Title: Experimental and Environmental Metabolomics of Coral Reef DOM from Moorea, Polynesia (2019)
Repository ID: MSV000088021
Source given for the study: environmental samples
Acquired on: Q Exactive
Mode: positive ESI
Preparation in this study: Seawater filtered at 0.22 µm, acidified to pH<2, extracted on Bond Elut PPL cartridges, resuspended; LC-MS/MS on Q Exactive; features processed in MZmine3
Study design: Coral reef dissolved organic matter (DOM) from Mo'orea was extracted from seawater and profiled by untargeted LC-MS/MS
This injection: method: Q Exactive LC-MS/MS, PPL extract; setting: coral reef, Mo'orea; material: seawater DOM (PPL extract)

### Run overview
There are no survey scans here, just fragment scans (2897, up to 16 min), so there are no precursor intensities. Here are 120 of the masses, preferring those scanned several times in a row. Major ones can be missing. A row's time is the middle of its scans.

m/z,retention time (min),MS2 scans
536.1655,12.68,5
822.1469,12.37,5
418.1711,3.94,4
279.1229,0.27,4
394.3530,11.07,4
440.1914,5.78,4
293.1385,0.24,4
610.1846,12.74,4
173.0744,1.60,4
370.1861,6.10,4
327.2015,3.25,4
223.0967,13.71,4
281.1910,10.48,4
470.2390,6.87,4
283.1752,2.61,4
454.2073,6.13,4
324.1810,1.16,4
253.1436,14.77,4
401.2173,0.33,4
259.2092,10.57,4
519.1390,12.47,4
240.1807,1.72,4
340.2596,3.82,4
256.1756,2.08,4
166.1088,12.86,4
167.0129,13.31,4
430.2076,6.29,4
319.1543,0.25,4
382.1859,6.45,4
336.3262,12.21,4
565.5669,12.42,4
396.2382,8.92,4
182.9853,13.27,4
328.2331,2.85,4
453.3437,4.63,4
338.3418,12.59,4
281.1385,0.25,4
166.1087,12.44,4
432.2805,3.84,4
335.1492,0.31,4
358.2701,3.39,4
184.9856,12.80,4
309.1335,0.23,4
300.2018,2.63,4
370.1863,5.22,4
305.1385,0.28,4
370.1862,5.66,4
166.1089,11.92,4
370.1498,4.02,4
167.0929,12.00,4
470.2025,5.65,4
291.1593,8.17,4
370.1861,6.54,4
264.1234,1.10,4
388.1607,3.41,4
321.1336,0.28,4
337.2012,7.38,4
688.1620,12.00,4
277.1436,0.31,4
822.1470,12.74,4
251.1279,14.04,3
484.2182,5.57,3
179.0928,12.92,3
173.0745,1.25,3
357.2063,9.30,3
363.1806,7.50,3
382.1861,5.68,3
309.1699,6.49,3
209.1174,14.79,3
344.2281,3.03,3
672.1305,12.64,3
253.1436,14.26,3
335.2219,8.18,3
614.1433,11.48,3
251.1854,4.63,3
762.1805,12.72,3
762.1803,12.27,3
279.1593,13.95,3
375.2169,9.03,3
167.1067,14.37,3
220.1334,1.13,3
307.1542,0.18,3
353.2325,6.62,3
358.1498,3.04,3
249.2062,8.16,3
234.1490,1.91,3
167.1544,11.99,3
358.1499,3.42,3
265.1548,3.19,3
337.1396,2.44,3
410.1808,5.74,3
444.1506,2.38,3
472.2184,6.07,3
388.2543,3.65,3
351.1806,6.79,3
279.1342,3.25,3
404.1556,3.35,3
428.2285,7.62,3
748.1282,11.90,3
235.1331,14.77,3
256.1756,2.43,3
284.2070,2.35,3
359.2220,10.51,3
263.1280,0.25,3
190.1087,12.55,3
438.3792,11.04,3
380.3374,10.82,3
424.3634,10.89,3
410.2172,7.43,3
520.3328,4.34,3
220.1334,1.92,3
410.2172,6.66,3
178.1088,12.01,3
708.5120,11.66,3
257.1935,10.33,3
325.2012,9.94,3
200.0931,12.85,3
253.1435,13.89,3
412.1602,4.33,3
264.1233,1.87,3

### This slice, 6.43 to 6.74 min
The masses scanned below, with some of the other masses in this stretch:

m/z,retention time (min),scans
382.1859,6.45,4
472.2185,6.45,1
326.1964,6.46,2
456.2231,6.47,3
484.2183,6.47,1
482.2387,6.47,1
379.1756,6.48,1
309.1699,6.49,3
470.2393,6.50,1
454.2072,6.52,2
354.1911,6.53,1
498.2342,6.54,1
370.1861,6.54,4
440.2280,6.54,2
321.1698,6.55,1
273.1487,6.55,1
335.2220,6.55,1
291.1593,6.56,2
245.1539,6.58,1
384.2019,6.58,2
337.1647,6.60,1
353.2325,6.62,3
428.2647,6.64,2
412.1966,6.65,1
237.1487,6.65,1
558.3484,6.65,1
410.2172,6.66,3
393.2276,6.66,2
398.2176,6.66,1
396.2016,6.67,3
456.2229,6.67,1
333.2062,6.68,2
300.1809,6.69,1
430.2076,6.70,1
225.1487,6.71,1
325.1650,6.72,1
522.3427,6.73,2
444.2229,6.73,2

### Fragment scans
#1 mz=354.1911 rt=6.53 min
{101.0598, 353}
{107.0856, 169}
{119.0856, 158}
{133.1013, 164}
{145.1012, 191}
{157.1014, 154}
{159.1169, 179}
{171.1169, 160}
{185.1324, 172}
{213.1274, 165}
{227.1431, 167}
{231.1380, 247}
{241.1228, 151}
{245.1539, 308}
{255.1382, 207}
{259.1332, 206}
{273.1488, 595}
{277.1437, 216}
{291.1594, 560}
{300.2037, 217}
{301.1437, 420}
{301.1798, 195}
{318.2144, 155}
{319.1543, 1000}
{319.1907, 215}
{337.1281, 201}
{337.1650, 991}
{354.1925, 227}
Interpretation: C18H28NO6+; most likely C18H24O6 as [M+NH4]+. No structure assigned.
Peaks:
  m/z 354.1925 C18H28NO6+ precursor
  m/z 337.1650 C18H25O6+ (NH3 lost)
  m/z 319.1543 C18H23O5+ (H2O + NH3 lost)
  m/z 301.1437 C18H21O4+ (2 H2O + NH3 lost)
  m/z 291.1594 C17H23O4+ (CH5NO2 lost)
  m/z 277.1437 C16H21O4+ (C2H7NO2 lost)
  m/z 273.1488 C17H21O3+
  m/z 259.1332 C16H19O3+
  m/z 255.1382 C17H19O2+
  m/z 245.1539 C16H21O2+
  m/z 241.1228 C16H17O2+
  m/z 231.1380 C15H19O2+
  m/z 227.1431 C16H19O+
  m/z 213.1274 C15H17O+
  m/z 185.1324 C14H17+
  m/z 171.1169 C13H15+
  m/z 159.1169 C12H15+
  m/z 157.1014 C12H13+
  m/z 133.1013 C10H13+
  m/z 119.0856 C9H11+
  m/z 107.0856 C8H11+
  m/z 101.0598 C5H9O2+

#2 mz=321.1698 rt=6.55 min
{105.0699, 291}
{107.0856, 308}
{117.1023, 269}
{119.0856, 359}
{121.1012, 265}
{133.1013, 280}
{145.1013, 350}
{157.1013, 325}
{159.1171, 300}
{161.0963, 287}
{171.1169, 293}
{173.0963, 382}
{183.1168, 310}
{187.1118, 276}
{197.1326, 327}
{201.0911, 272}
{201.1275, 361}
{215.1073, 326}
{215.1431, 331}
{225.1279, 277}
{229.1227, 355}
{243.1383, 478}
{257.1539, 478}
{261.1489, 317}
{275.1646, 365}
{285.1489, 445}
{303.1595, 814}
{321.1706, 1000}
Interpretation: Composition C18H25O5+; not identified further.
Peaks:
  m/z 321.1706 C18H25O5+ precursor
  m/z 303.1595 C18H23O4+ (H2O lost)
  m/z 285.1489 C18H21O3+ (2 H2O lost)
  m/z 275.1646 C17H23O3+ (CH2O2 lost)
  m/z 261.1489 C16H21O3+ (C2H4O2 lost)
  m/z 257.1539 C17H21O2+ (CH2O2 + H2O lost)
  m/z 243.1383 C16H19O2+ (C2H6O3 lost)
  m/z 229.1227 C15H17O2+ (C3H8O3 lost)
  m/z 225.1279 C16H17O+
  m/z 215.1431 C15H19O+
  m/z 215.1073 C14H15O2+
  m/z 201.1275 C14H17O+
  m/z 201.0911 C13H13O2+
  m/z 197.1326 C15H17+
  m/z 187.1118 C13H15O+
  m/z 183.1168 C14H15+
  m/z 173.0963 C12H13O+
  m/z 171.1169 C13H15+
  m/z 161.0963 C11H13O+
  m/z 159.1171 C12H15+
  m/z 157.1013 C12H13+
  m/z 133.1013 C10H13+
  m/z 121.1012 C9H13+
  m/z 119.0856 C9H11+
  m/z 107.0856 C8H11+
  m/z 105.0699 C8H9+

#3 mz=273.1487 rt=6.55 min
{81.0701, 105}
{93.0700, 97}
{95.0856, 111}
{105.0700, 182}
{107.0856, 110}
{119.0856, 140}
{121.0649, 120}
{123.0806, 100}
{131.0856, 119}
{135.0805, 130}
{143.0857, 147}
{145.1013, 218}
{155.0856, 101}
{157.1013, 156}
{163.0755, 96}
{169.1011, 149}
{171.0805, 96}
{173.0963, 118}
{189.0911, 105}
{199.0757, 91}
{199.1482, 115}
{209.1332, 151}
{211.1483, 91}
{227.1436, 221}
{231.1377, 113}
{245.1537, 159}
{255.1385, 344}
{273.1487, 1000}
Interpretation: Composition C17H21O3+; not identified further.
Peaks:
  m/z 273.1487 C17H21O3+ precursor
  m/z 255.1385 C17H19O2+ (H2O lost)
  m/z 245.1537 C16H21O2+ (CO lost)
  m/z 231.1377 C15H19O2+ (C2H2O lost)
  m/z 227.1436 C16H19O+ (CH2O2 lost)
  m/z 211.1483 C16H19+ (CH2O3 lost)
  m/z 209.1332 C16H17+ (CH2O2 + H2O lost)
  m/z 199.1482 C15H19+ (C2H2O3 lost)
  m/z 199.0757 C13H11O2+ (C4H10O lost)
  m/z 189.0911 C12H13O2+ (C5H8O lost)
  m/z 173.0963 C12H13O+
  m/z 171.0805 C12H11O+
  m/z 169.1011 C13H13+
  m/z 163.0755 C10H11O2+
  m/z 157.1013 C12H13+
  m/z 155.0856 C12H11+
  m/z 143.0857 C11H11+
  m/z 135.0805 C9H11O+
  m/z 131.0856 C10H11+
  m/z 123.0806 C8H11O+
  m/z 121.0649 C8H9O+
  m/z 119.0856 C9H11+
  m/z 107.0856 C8H11+
  m/z 105.0700 C8H9+
  m/z 95.0856 C7H11+
  m/z 93.0700 C7H9+
  m/z 81.0701 C6H9+

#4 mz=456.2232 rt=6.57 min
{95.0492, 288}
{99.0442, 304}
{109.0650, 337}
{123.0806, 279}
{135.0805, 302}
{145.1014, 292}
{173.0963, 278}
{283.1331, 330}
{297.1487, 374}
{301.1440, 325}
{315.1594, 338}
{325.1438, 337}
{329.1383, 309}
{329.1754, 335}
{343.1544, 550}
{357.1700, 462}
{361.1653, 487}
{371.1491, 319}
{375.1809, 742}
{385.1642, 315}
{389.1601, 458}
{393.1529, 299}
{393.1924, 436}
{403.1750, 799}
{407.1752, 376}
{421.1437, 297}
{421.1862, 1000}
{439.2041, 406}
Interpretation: C22H34NO9+; most likely C22H30O9 as [M+NH4]+. No structure assigned.
Peaks:
  m/z 421.1862 C22H29O8+ (H2O + NH3 lost)
  m/z 403.1750 C22H27O7+ (2 H2O + NH3 lost)
  m/z 393.1924 C21H29O7+ (CH5NO2 lost)
  m/z 389.1601 C21H25O7+
  m/z 385.1642 C22H25O6+
  m/z 375.1809 C21H27O6+
  m/z 371.1491 C21H23O6+
  m/z 361.1653 C20H25O6+
  m/z 357.1700 C21H25O5+
  m/z 343.1544 C20H23O5+
  m/z 329.1754 C20H25O4+
  m/z 329.1383 C19H21O5+
  m/z 325.1438 C20H21O4+
  m/z 315.1594 C19H23O4+
  m/z 297.1487 C19H21O3+
  m/z 173.0963 C12H13O+
  m/z 135.0805 C9H11O+
  m/z 123.0806 C8H11O+
  m/z 109.0650 C7H9O+
  m/z 99.0442 C5H7O2+
  m/z 95.0492 C6H7O+

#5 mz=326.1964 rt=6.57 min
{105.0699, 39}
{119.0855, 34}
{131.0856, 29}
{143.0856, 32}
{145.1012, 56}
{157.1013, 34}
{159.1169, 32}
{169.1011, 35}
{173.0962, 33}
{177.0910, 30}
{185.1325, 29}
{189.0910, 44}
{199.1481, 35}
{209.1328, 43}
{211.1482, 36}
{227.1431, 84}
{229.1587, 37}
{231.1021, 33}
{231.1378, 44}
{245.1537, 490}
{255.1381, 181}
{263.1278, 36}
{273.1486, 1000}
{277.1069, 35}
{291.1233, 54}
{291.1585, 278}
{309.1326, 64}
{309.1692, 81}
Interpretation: C17H28NO5+; most likely C17H24O5 as [M+NH4]+. No structure assigned.
Peaks:
  m/z 309.1692 C17H25O5+ (NH3 lost)
  m/z 291.1585 C17H23O4+ (H2O + NH3 lost)
  m/z 273.1486 C17H21O3+ (2 H2O + NH3 lost)
  m/z 255.1381 C17H19O2+
  m/z 245.1537 C16H21O2+
  m/z 231.1378 C15H19O2+
  m/z 227.1431 C16H19O+
  m/z 209.1328 C16H17+

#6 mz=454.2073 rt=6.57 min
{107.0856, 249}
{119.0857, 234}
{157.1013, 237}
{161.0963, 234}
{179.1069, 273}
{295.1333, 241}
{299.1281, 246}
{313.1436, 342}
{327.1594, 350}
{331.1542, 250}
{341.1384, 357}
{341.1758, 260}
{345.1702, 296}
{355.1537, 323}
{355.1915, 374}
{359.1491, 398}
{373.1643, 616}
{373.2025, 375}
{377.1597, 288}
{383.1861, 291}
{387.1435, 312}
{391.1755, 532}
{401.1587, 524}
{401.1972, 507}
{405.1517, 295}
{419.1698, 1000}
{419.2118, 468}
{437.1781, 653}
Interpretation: C22H32NO9+; most likely C22H28O9 as [M+NH4]+. No structure assigned.
Peaks:
  m/z 419.1698 C22H27O8+ (H2O + NH3 lost)
  m/z 401.1587 C22H25O7+ (2 H2O + NH3 lost)
  m/z 391.1755 C21H27O7+ (CH5NO2 lost)
  m/z 387.1435 C21H23O7+
  m/z 377.1597 C20H25O7+ (C2H7NO2 lost)
  m/z 373.1643 C21H25O6+
  m/z 359.1491 C20H23O6+
  m/z 355.1537 C21H23O5+
  m/z 345.1702 C20H25O5+
  m/z 341.1758 C21H25O4+
  m/z 341.1384 C20H21O5+
  m/z 331.1542 C19H23O5+
  m/z 327.1594 C20H23O4+
  m/z 313.1436 C19H21O4+
  m/z 295.1333 C19H19O3+
  m/z 179.1069 C11H15O2+
  m/z 161.0963 C11H13O+
  m/z 157.1013 C12H13+
  m/z 119.0857 C9H11+
  m/z 107.0856 C8H11+

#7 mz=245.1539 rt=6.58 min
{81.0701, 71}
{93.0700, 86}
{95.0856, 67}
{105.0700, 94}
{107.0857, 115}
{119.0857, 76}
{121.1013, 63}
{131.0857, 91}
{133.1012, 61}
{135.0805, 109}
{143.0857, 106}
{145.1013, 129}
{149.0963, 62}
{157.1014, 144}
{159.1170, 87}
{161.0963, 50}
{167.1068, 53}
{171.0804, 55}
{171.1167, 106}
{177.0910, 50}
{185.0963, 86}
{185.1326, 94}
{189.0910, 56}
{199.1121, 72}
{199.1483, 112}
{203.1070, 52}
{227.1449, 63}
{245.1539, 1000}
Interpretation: Composition C16H21O2+; not identified further.
Peaks:
  m/z 245.1539 C16H21O2+ precursor
  m/z 203.1070 C13H15O2+ (C3H6 lost)
  m/z 199.1483 C15H19+ (CH2O2 lost)
  m/z 199.1121 C14H15O+ (C2H6O lost)
  m/z 189.0910 C12H13O2+ (C4H8 lost)
  m/z 185.1326 C14H17+ (C2H4O2 lost)
  m/z 185.0963 C13H13O+ (C3H8O lost)
  m/z 177.0910 C11H13O2+ (C5H8 lost)
  m/z 171.1167 C13H15+ (C3H6O2 lost)
  m/z 171.0804 C12H11O+ (C4H10O lost)
  m/z 167.1068 C10H15O2+ (C6H6 lost)
  m/z 161.0963 C11H13O+ (C5H8O lost)
  m/z 159.1170 C12H15+ (C4H6O2 lost)
  m/z 157.1014 C12H13+ (C4H8O2 lost)
  m/z 149.0963 C10H13O+ (C6H8O lost)
  m/z 143.0857 C11H11+
  m/z 135.0805 C9H11O+
  m/z 133.1012 C10H13+
  m/z 131.0857 C10H11+
  m/z 121.1013 C9H13+
  m/z 119.0857 C9H11+
  m/z 107.0857 C8H11+
  m/z 105.0700 C8H9+
  m/z 95.0856 C7H11+
  m/z 93.0700 C7H9+
  m/z 81.0701 C6H9+

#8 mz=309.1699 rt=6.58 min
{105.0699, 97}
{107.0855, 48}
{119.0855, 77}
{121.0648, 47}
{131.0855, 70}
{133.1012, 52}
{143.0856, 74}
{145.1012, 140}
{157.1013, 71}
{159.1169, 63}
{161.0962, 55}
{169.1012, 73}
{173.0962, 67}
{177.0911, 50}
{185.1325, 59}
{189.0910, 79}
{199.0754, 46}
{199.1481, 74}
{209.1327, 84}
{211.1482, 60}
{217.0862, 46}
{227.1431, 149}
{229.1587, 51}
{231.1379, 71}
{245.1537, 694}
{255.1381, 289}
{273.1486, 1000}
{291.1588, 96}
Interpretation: Appears at about the same time as scan 5, and the two masses fit one molecule, C17H24O5, as [M+NH4]+ there and [M+H]+ here. The ion is then C17H25O5+.
Peaks:
  m/z 291.1588 C17H23O4+ (H2O lost)
  m/z 273.1486 C17H21O3+ (2 H2O lost)
  m/z 255.1381 C17H19O2+ (3 H2O lost)
  m/z 245.1537 C16H21O2+ (CH2O2 + H2O lost)
  m/z 231.1379 C15H19O2+ (C2H6O3 lost)
  m/z 229.1587 C16H21O+ (CH4O4 lost)
  m/z 227.1431 C16H19O+
  m/z 189.0910 C12H13O2+
  m/z 185.1325 C14H17+
  m/z 173.0962 C12H13O+
  m/z 161.0962 C11H13O+
  m/z 159.1169 C12H15+
  m/z 157.1013 C12H13+
  m/z 143.0856 C11H11+
  m/z 133.1012 C10H13+
  m/z 131.0855 C10H11+
  m/z 119.0855 C9H11+
  m/z 107.0855 C8H11+
  m/z 105.0699 C8H9+

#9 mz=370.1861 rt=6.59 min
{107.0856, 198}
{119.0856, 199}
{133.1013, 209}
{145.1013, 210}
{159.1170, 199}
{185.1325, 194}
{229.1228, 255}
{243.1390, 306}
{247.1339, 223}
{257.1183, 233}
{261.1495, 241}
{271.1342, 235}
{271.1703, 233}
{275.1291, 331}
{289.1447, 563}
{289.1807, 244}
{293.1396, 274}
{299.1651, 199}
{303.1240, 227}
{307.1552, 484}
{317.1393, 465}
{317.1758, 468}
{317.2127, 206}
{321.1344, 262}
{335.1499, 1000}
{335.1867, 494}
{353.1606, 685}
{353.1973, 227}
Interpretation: C18H28NO7+; most likely C18H24O7 as [M+NH4]+. No structure assigned.
Peaks:
  m/z 353.1606 C18H25O7+ (NH3 lost)
  m/z 335.1499 C18H23O6+ (H2O + NH3 lost)
  m/z 321.1344 C17H21O6+
  m/z 317.1393 C18H21O5+ (2 H2O + NH3 lost)
  m/z 307.1552 C17H23O5+ (CH5NO2 lost)
  m/z 303.1240 C17H19O5+
  m/z 289.1447 C17H21O4+
  m/z 261.1495 C16H21O3+
  m/z 257.1183 C16H17O3+
  m/z 247.1339 C15H19O3+
  m/z 243.1390 C16H19O2+
  m/z 229.1228 C15H17O2+
  m/z 185.1325 C14H17+
  m/z 159.1170 C12H15+
  m/z 133.1013 C10H13+
  m/z 119.0856 C9H11+
  m/z 107.0856 C8H11+

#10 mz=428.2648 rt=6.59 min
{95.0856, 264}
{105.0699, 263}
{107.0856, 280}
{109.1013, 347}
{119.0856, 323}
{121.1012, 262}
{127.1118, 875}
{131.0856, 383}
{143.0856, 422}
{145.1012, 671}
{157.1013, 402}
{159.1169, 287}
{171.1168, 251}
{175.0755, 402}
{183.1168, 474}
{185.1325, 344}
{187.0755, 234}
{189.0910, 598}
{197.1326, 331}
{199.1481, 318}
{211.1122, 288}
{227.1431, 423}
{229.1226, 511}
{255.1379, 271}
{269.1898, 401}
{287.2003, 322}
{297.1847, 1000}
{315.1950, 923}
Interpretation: C22H38NO7+; most likely C22H34O7 as [M+NH4]+. No structure assigned.
Peaks:
  m/z 315.1950 C20H27O3+
  m/z 297.1847 C20H25O2+
  m/z 287.2003 C19H27O2+
  m/z 269.1898 C19H25O+
  m/z 229.1226 C15H17O2+
  m/z 227.1431 C16H19O+
  m/z 211.1122 C15H15O+
  m/z 199.1481 C15H19+
  m/z 197.1326 C15H17+
  m/z 189.0910 C12H13O2+
  m/z 187.0755 C12H11O2+
  m/z 185.1325 C14H17+
  m/z 183.1168 C14H15+
  m/z 175.0755 C11H11O2+
  m/z 171.1168 C13H15+
  m/z 159.1169 C12H15+
  m/z 157.1013 C12H13+
  m/z 143.0856 C11H11+
  m/z 131.0856 C10H11+
  m/z 127.1118 C8H15O+
  m/z 121.1012 C9H13+
  m/z 119.0856 C9H11+
  m/z 109.1013 C8H13+
  m/z 107.0856 C8H11+
  m/z 105.0699 C8H9+
  m/z 95.0856 C7H11+

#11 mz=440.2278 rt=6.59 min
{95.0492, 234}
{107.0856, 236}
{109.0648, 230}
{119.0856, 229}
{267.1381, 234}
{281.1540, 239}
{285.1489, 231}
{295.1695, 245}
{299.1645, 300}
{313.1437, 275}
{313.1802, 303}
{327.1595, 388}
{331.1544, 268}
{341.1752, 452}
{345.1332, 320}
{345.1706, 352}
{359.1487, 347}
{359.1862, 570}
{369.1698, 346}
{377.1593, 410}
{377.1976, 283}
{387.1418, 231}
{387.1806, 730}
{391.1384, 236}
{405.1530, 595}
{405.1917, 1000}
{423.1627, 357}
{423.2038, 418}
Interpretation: C22H34NO8+; most likely C22H30O8 as [M+NH4]+. No structure assigned.
Peaks:
  m/z 405.1917 C22H29O7+ (H2O + NH3 lost)
  m/z 387.1806 C22H27O6+ (2 H2O + NH3 lost)
  m/z 377.1593 C20H25O7+
  m/z 369.1698 C22H25O5+
  m/z 359.1862 C21H27O5+
  m/z 359.1487 C20H23O6+
  m/z 345.1706 C20H25O5+
  m/z 345.1332 C19H21O6+
  m/z 341.1752 C21H25O4+
  m/z 331.1544 C19H23O5+
  m/z 327.1595 C20H23O4+
  m/z 313.1802 C20H25O3+
  m/z 313.1437 C19H21O4+
  m/z 299.1645 C19H23O3+
  m/z 295.1695 C20H23O2+
  m/z 281.1540 C19H21O2+
  m/z 119.0856 C9H11+
  m/z 109.0648 C7H9O+
  m/z 107.0856 C8H11+
  m/z 95.0492 C6H7O+

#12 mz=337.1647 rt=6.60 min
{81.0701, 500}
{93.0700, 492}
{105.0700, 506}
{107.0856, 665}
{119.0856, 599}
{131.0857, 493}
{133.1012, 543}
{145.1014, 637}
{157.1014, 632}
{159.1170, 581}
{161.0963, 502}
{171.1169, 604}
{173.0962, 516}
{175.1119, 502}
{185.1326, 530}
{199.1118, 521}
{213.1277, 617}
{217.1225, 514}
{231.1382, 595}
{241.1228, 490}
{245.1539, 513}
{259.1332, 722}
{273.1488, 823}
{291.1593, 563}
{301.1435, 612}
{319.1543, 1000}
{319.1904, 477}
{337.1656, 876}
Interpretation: Composition C18H25O6+; not identified further.
Peaks:
  m/z 337.1656 C18H25O6+ precursor
  m/z 319.1543 C18H23O5+ (H2O lost)
  m/z 301.1435 C18H21O4+ (2 H2O lost)
  m/z 291.1593 C17H23O4+ (CH2O2 lost)
  m/z 273.1488 C17H21O3+ (CH2O2 + H2O lost)
  m/z 259.1332 C16H19O3+ (C2H6O3 lost)
  m/z 245.1539 C16H21O2+ (C2H4O4 lost)
  m/z 241.1228 C16H17O2+
  m/z 231.1382 C15H19O2+
  m/z 217.1225 C14H17O2+
  m/z 213.1277 C15H17O+
  m/z 199.1118 C14H15O+
  m/z 185.1326 C14H17+
  m/z 175.1119 C12H15O+
  m/z 173.0962 C12H13O+
  m/z 171.1169 C13H15+
  m/z 161.0963 C11H13O+
  m/z 159.1170 C12H15+
  m/z 157.1014 C12H13+
  m/z 133.1012 C10H13+
  m/z 131.0857 C10H11+
  m/z 119.0856 C9H11+
  m/z 107.0856 C8H11+
  m/z 105.0700 C8H9+
  m/z 93.0700 C7H9+
  m/z 81.0701 C6H9+

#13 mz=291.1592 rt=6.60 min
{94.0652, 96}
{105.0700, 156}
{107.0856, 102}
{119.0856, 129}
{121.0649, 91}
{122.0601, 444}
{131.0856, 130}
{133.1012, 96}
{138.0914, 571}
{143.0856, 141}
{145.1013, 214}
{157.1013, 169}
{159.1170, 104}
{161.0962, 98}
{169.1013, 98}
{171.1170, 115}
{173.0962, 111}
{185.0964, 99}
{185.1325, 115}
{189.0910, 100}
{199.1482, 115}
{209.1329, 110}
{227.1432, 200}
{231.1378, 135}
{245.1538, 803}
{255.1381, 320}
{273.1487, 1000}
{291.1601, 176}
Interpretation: Composition C17H23O4+; not identified further.
Peaks:
  m/z 291.1601 C17H23O4+ precursor
  m/z 273.1487 C17H21O3+ (H2O lost)
  m/z 255.1381 C17H19O2+ (2 H2O lost)
  m/z 245.1538 C16H21O2+ (CH2O2 lost)
  m/z 231.1378 C15H19O2+ (C2H4O2 lost)
  m/z 227.1432 C16H19O+ (CH2O2 + H2O lost)
  m/z 209.1329 C16H17+
  m/z 199.1482 C15H19+ (C2H4O4 lost)
  m/z 189.0910 C12H13O2+
  m/z 185.1325 C14H17+
  m/z 185.0964 C13H13O+
  m/z 173.0962 C12H13O+
  m/z 171.1170 C13H15+
  m/z 169.1013 C13H13+
  m/z 161.0962 C11H13O+
  m/z 159.1170 C12H15+
  m/z 157.1013 C12H13+
  m/z 143.0856 C11H11+
  m/z 133.1012 C10H13+
  m/z 131.0856 C10H11+
  m/z 121.0649 C8H9O+
  m/z 119.0856 C9H11+
  m/z 107.0856 C8H11+
  m/z 105.0700 C8H9+

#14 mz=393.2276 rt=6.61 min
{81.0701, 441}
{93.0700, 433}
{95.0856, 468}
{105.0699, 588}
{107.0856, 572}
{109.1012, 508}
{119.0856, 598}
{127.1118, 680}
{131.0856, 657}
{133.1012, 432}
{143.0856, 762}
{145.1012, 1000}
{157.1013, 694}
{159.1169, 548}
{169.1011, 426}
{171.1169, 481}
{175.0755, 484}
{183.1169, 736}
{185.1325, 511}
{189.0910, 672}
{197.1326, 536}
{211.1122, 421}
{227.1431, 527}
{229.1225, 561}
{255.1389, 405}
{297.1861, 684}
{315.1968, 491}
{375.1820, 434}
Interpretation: Elutes with scan 10, and the two masses fit one molecule, C22H34O7, as [M+NH4]+ there and [M+H-H2O]+ here. That would make the ion C22H33O6+.
Peaks:
  m/z 315.1968 C20H27O3+ (C2H6O3 lost)
  m/z 297.1861 C20H25O2+
  m/z 229.1225 C15H17O2+
  m/z 227.1431 C16H19O+
  m/z 211.1122 C15H15O+
  m/z 197.1326 C15H17+
  m/z 189.0910 C12H13O2+
  m/z 185.1325 C14H17+
  m/z 183.1169 C14H15+
  m/z 175.0755 C11H11O2+
  m/z 171.1169 C13H15+
  m/z 169.1011 C13H13+
  m/z 159.1169 C12H15+
  m/z 157.1013 C12H13+
  m/z 143.0856 C11H11+
  m/z 133.1012 C10H13+
  m/z 131.0856 C10H11+
  m/z 127.1118 C8H15O+
  m/z 119.0856 C9H11+
  m/z 109.1012 C8H13+
  m/z 107.0856 C8H11+
  m/z 105.0699 C8H9+
  m/z 95.0856 C7H11+
  m/z 93.0700 C7H9+
  m/z 81.0701 C6H9+

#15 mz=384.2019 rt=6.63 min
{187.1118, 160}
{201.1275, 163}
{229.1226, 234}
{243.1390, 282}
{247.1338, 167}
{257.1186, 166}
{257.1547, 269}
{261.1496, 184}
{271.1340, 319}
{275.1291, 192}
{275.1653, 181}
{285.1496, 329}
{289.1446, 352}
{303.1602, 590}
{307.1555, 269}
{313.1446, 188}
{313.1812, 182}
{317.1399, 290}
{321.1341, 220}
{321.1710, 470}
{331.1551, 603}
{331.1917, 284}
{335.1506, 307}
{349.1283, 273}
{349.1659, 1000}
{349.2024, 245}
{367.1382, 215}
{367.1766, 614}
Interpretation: C19H30NO7+; most likely C19H26O7 as [M+NH4]+. No structure assigned.
Peaks:
  m/z 367.1766 C19H27O7+ (NH3 lost)
  m/z 349.1659 C19H25O6+ (H2O + NH3 lost)
  m/z 331.1551 C19H23O5+ (2 H2O + NH3 lost)
  m/z 321.1710 C18H25O5+ (CH5NO2 lost)
  m/z 321.1341 C17H21O6+
  m/z 313.1446 C19H21O4+
  m/z 303.1602 C18H23O4+
  m/z 289.1446 C17H21O4+
  m/z 285.1496 C18H21O3+
  m/z 275.1653 C17H23O3+
  m/z 271.1340 C17H19O3+
  m/z 261.1496 C16H21O3+
  m/z 257.1547 C17H21O2+
  m/z 247.1338 C15H19O3+
  m/z 243.1390 C16H19O2+
  m/z 201.1275 C14H17O+
  m/z 187.1118 C13H15O+

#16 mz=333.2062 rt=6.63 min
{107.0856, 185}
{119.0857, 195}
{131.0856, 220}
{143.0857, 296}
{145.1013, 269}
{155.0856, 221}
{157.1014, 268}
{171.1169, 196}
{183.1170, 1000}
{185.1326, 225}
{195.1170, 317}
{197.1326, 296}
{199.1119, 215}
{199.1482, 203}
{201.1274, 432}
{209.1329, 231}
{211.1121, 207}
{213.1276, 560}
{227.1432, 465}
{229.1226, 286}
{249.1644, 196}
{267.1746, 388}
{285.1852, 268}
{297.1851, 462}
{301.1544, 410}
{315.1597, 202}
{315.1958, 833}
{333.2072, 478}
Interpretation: Composition C20H29O4+; not identified further.
Peaks:
  m/z 333.2072 C20H29O4+ precursor
  m/z 315.1958 C20H27O3+ (H2O lost)
  m/z 297.1851 C20H25O2+ (2 H2O lost)
  m/z 285.1852 C19H25O2+ (CH4O2 lost)
  m/z 267.1746 C19H23O+
  m/z 249.1644 C19H21+
  m/z 229.1226 C15H17O2+
  m/z 227.1432 C16H19O+
  m/z 213.1276 C15H17O+
  m/z 201.1274 C14H17O+
  m/z 199.1482 C15H19+
  m/z 199.1119 C14H15O+
  m/z 197.1326 C15H17+
  m/z 185.1326 C14H17+
  m/z 183.1170 C14H15+
  m/z 171.1169 C13H15+
  m/z 157.1014 C12H13+
  m/z 155.0856 C12H11+
  m/z 143.0857 C11H11+
  m/z 131.0856 C10H11+
  m/z 119.0857 C9H11+
  m/z 107.0856 C8H11+

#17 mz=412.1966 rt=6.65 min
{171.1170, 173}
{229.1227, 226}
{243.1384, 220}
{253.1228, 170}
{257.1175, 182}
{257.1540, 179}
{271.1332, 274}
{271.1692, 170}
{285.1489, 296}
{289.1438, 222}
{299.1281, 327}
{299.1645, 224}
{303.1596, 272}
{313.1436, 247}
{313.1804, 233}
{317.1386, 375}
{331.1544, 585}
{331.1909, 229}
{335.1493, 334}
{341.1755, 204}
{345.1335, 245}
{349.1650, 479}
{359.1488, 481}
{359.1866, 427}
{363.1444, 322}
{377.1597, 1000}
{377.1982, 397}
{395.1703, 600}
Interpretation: C20H30NO8+; most likely C20H26O8 as [M+NH4]+. No structure assigned.
Peaks:
  m/z 395.1703 C20H27O8+ (NH3 lost)
  m/z 377.1597 C20H25O7+ (H2O + NH3 lost)
  m/z 363.1444 C19H23O7+
  m/z 359.1488 C20H23O6+ (2 H2O + NH3 lost)
  m/z 349.1650 C19H25O6+ (CH5NO2 lost)
  m/z 345.1335 C19H21O6+
  m/z 335.1493 C18H23O6+ (C2H7NO2 lost)
  m/z 331.1544 C19H23O5+
  m/z 317.1386 C18H21O5+
  m/z 313.1436 C19H21O4+
  m/z 303.1596 C18H23O4+
  m/z 299.1645 C19H23O3+
  m/z 299.1281 C18H19O4+
  m/z 289.1438 C17H21O4+
  m/z 285.1489 C18H21O3+
  m/z 271.1692 C18H23O2+
  m/z 271.1332 C17H19O3+
  m/z 257.1540 C17H21O2+
  m/z 253.1228 C17H17O2+
  m/z 243.1384 C16H19O2+
  m/z 229.1227 C15H17O2+
  m/z 171.1170 C13H15+

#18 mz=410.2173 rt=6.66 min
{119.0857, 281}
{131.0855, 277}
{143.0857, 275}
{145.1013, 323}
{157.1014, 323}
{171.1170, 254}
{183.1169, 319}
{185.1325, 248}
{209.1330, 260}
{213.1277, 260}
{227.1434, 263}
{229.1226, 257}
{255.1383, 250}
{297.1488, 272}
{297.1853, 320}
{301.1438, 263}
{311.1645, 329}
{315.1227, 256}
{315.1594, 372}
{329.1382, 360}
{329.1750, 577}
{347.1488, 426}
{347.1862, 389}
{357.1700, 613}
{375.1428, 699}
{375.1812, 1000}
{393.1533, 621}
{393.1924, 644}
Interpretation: C21H32NO7+; most likely C21H28O7 as [M+NH4]+. No structure assigned.
Peaks:
  m/z 393.1924 C21H29O7+ (NH3 lost)
  m/z 375.1812 C21H27O6+ (H2O + NH3 lost)
  m/z 357.1700 C21H25O5+ (2 H2O + NH3 lost)
  m/z 347.1862 C20H27O5+ (CH5NO2 lost)
  m/z 347.1488 C19H23O6+
  m/z 329.1750 C20H25O4+
  m/z 329.1382 C19H21O5+
  m/z 315.1594 C19H23O4+
  m/z 315.1227 C18H19O5+
  m/z 311.1645 C20H23O3+
  m/z 301.1438 C18H21O4+
  m/z 297.1853 C20H25O2+
  m/z 297.1488 C19H21O3+
  m/z 229.1226 C15H17O2+
  m/z 227.1434 C16H19O+
  m/z 213.1277 C15H17O+
  m/z 209.1330 C16H17+
  m/z 185.1325 C14H17+
  m/z 183.1169 C14H15+
  m/z 171.1170 C13H15+
  m/z 157.1014 C12H13+
  m/z 143.0857 C11H11+
  m/z 131.0855 C10H11+
  m/z 119.0857 C9H11+

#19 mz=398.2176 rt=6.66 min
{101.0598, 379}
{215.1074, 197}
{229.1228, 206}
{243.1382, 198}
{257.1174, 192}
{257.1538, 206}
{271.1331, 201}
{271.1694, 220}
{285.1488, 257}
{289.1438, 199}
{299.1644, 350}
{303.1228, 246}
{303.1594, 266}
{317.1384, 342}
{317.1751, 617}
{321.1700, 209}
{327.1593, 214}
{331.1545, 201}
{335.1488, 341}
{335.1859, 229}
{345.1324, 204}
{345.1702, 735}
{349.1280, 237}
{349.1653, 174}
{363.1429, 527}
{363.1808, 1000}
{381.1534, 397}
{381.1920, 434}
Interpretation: C20H32NO7+; most likely C20H28O7 as [M+NH4]+. No structure assigned.
Peaks:
  m/z 381.1920 C20H29O7+ (NH3 lost)
  m/z 363.1808 C20H27O6+ (H2O + NH3 lost)
  m/z 349.1653 C19H25O6+
  m/z 345.1702 C20H25O5+ (2 H2O + NH3 lost)
  m/z 335.1859 C19H27O5+ (CH5NO2 lost)
  m/z 335.1488 C18H23O6+
  m/z 331.1545 C19H23O5+
  m/z 327.1593 C20H23O4+
  m/z 321.1700 C18H25O5+ (C2H7NO2 lost)
  m/z 317.1751 C19H25O4+
  m/z 317.1384 C18H21O5+
  m/z 303.1594 C18H23O4+
  m/z 303.1228 C17H19O5+
  m/z 299.1644 C19H23O3+
  m/z 289.1438 C17H21O4+
  m/z 285.1488 C18H21O3+
  m/z 271.1694 C18H23O2+
  m/z 271.1331 C17H19O3+
  m/z 257.1538 C17H21O2+
  m/z 215.1074 C14H15O2+
  m/z 101.0598 C5H9O2+

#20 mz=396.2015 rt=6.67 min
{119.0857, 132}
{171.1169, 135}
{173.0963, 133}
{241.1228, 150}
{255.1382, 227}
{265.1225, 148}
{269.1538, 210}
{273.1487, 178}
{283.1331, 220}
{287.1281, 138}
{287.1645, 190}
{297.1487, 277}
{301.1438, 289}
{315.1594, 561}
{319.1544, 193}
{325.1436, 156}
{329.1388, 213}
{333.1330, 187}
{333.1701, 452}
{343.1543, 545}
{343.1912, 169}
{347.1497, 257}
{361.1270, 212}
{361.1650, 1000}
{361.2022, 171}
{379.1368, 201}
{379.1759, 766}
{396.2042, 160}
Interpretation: C20H30NO7+; most likely C20H26O7 as [M+NH4]+. No structure assigned.
Peaks:
  m/z 396.2042 C20H30NO7+ precursor
  m/z 379.1759 C20H27O7+ (NH3 lost)
  m/z 361.1650 C20H25O6+ (H2O + NH3 lost)
  m/z 347.1497 C19H23O6+
  m/z 343.1543 C20H23O5+ (2 H2O + NH3 lost)
  m/z 333.1701 C19H25O5+ (CH5NO2 lost)
  m/z 333.1330 C18H21O6+
  m/z 329.1388 C19H21O5+
  m/z 325.1436 C20H21O4+
  m/z 319.1544 C18H23O5+ (C2H7NO2 lost)
  m/z 315.1594 C19H23O4+
  m/z 301.1438 C18H21O4+
  m/z 297.1487 C19H21O3+
  m/z 287.1645 C18H23O3+
  m/z 287.1281 C17H19O4+
  m/z 283.1331 C18H19O3+
  m/z 273.1487 C17H21O3+
  m/z 269.1538 C18H21O2+
  m/z 265.1225 C18H17O2+
  m/z 255.1382 C17H19O2+
  m/z 173.0963 C12H13O+
  m/z 171.1169 C13H15+
  m/z 119.0857 C9H11+

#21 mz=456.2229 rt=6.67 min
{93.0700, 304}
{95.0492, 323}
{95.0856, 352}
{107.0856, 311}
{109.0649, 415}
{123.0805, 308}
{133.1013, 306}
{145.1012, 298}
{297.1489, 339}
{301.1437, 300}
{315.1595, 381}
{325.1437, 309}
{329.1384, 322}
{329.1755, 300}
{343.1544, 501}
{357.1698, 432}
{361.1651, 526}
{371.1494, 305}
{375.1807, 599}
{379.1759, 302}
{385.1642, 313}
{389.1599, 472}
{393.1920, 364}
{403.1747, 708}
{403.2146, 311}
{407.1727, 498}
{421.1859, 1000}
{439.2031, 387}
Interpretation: C22H34NO9+; most likely C22H30O9 as [M+NH4]+. No structure assigned.
Peaks:
  m/z 421.1859 C22H29O8+ (H2O + NH3 lost)
  m/z 403.1747 C22H27O7+ (2 H2O + NH3 lost)
  m/z 393.1920 C21H29O7+ (CH5NO2 lost)
  m/z 389.1599 C21H25O7+
  m/z 385.1642 C22H25O6+
  m/z 379.1759 C20H27O7+ (C2H7NO2 lost)
  m/z 375.1807 C21H27O6+
  m/z 371.1494 C21H23O6+
  m/z 361.1651 C20H25O6+
  m/z 357.1698 C21H25O5+
  m/z 343.1544 C20H23O5+
  m/z 329.1755 C20H25O4+
  m/z 329.1384 C19H21O5+
  m/z 325.1437 C20H21O4+
  m/z 315.1595 C19H23O4+
  m/z 297.1489 C19H21O3+
  m/z 133.1013 C10H13+
  m/z 123.0805 C8H11O+
  m/z 109.0649 C7H9O+
  m/z 107.0856 C8H11+
  m/z 95.0856 C7H11+
  m/z 95.0492 C6H7O+
  m/z 93.0700 C7H9+

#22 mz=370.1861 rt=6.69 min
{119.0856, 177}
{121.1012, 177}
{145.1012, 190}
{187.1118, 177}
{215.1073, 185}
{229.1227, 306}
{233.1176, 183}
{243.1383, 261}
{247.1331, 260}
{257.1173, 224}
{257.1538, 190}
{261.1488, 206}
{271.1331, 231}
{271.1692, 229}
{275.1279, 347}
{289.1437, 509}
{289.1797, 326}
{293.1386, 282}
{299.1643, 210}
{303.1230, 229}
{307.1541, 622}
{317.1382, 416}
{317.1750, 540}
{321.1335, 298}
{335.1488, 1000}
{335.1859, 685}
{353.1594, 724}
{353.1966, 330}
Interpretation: C18H28NO7+; most likely C18H24O7 as [M+NH4]+. No structure assigned.
Peaks:
  m/z 353.1594 C18H25O7+ (NH3 lost)
  m/z 335.1488 C18H23O6+ (H2O + NH3 lost)
  m/z 321.1335 C17H21O6+
  m/z 317.1382 C18H21O5+ (2 H2O + NH3 lost)
  m/z 307.1541 C17H23O5+ (CH5NO2 lost)
  m/z 303.1230 C17H19O5+
  m/z 293.1386 C16H21O5+ (C2H7NO2 lost)
  m/z 289.1437 C17H21O4+
  m/z 275.1279 C16H19O4+
  m/z 271.1331 C17H19O3+
  m/z 261.1488 C16H21O3+
  m/z 257.1538 C17H21O2+
  m/z 257.1173 C16H17O3+
  m/z 247.1331 C15H19O3+
  m/z 243.1383 C16H19O2+
  m/z 233.1176 C14H17O3+
  m/z 229.1227 C15H17O2+
  m/z 187.1118 C13H15O+
  m/z 121.1012 C9H13+
  m/z 119.0856 C9H11+

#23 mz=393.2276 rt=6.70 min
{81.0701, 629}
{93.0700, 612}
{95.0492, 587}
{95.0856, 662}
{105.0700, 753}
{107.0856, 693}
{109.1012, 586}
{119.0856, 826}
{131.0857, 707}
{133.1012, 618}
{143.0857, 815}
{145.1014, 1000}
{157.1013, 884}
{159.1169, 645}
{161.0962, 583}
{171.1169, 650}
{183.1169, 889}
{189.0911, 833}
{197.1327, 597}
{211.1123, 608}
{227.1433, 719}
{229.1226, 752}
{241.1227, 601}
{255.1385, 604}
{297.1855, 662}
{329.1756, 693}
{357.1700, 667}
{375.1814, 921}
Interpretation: Comes out with scan 10, and the two masses fit one molecule, C22H34O7, as [M+NH4]+ there and [M+H-H2O]+ here. So this ion is probably C22H33O6+.
Peaks:
  m/z 329.1756 C20H25O4+
  m/z 297.1855 C20H25O2+
  m/z 229.1226 C15H17O2+
  m/z 227.1433 C16H19O+
  m/z 211.1123 C15H15O+
  m/z 197.1327 C15H17+
  m/z 189.0911 C12H13O2+
  m/z 183.1169 C14H15+
  m/z 171.1169 C13H15+
  m/z 161.0962 C11H13O+
  m/z 159.1169 C12H15+
  m/z 157.1013 C12H13+
  m/z 143.0857 C11H11+
  m/z 133.1012 C10H13+
  m/z 131.0857 C10H11+
  m/z 119.0856 C9H11+
  m/z 109.1012 C8H13+
  m/z 107.0856 C8H11+
  m/z 105.0700 C8H9+
  m/z 95.0856 C7H11+
  m/z 95.0492 C6H7O+
  m/z 93.0700 C7H9+
  m/z 81.0701 C6H9+

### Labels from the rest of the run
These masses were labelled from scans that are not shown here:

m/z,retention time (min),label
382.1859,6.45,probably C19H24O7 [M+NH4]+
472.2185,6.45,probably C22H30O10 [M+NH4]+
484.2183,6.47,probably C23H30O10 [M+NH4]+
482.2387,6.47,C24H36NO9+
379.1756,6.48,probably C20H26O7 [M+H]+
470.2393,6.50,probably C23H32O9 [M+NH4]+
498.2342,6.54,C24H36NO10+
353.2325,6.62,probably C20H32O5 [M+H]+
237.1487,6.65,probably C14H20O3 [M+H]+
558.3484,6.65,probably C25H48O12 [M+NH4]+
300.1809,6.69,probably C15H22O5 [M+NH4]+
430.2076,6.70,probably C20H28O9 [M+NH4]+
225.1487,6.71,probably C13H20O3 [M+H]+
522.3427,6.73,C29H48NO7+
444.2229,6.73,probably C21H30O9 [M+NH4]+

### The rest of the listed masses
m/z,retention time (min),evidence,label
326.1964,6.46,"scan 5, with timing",probably [M+NH4]+ of the molecule that gives 309.1699 (C17H24O5)
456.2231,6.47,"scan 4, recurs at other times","probably C22H30O9 [M+NH4]+ (perhaps background, or a peak's tail)"
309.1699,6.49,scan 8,probably C17H24O5 [M+H]+
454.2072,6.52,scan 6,probably C22H28O9 [M+NH4]+
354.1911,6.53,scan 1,probably C18H24O6 [M+NH4]+
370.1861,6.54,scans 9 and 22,probably C18H24O7 [M+NH4]+
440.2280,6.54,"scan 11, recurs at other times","probably C22H30O8 [M+NH4]+ (perhaps background, or a peak's tail)"
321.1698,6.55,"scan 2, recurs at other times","C18H25O5+ (perhaps background, or a peak's tail)"
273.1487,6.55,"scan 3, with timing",probably [M+H-2H2O]+ of the molecule that gives 309.1699 (C17H24O5)
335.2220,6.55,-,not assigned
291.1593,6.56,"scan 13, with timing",probably [M+H-H2O]+ of the molecule that gives 309.1699 (C17H24O5)
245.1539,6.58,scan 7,C16H21O2+
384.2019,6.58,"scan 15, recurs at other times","probably C19H26O7 [M+NH4]+ (perhaps background, or a peak's tail)"
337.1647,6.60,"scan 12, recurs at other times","C18H25O6+ (perhaps background, or a peak's tail)"
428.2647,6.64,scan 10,probably C22H34O7 [M+NH4]+
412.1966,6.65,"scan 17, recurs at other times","probably C20H26O8 [M+NH4]+ (perhaps background, or a peak's tail)"
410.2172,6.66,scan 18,probably C21H28O7 [M+NH4]+
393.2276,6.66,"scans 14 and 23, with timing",probably [M+H-H2O]+ of the molecule that gives 428.2647 (C22H34O7)
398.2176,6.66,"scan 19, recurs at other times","probably C20H28O7 [M+NH4]+ (perhaps background, or a peak's tail)"
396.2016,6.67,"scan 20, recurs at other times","probably C20H26O7 [M+NH4]+ (perhaps background, or a peak's tail)"
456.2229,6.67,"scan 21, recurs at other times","probably C22H30O9 [M+NH4]+ (perhaps background, or a peak's tail)"
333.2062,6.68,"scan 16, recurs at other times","C20H29O4+ (perhaps background, or a peak's tail)"
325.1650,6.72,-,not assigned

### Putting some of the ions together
- At 6.49 min, 4 masses probably come from one molecule, C17H24O5: 309.1699 [M+H]+, 326.1964 [M+NH4]+, 291.1593 [M+H-H2O]+ and 273.1487 [M+H-2H2O]+.
- At 6.64 min, 2 masses probably come from one molecule, C22H34O7: 428.2647 [M+NH4]+ and 393.2276 [M+H-H2O]+.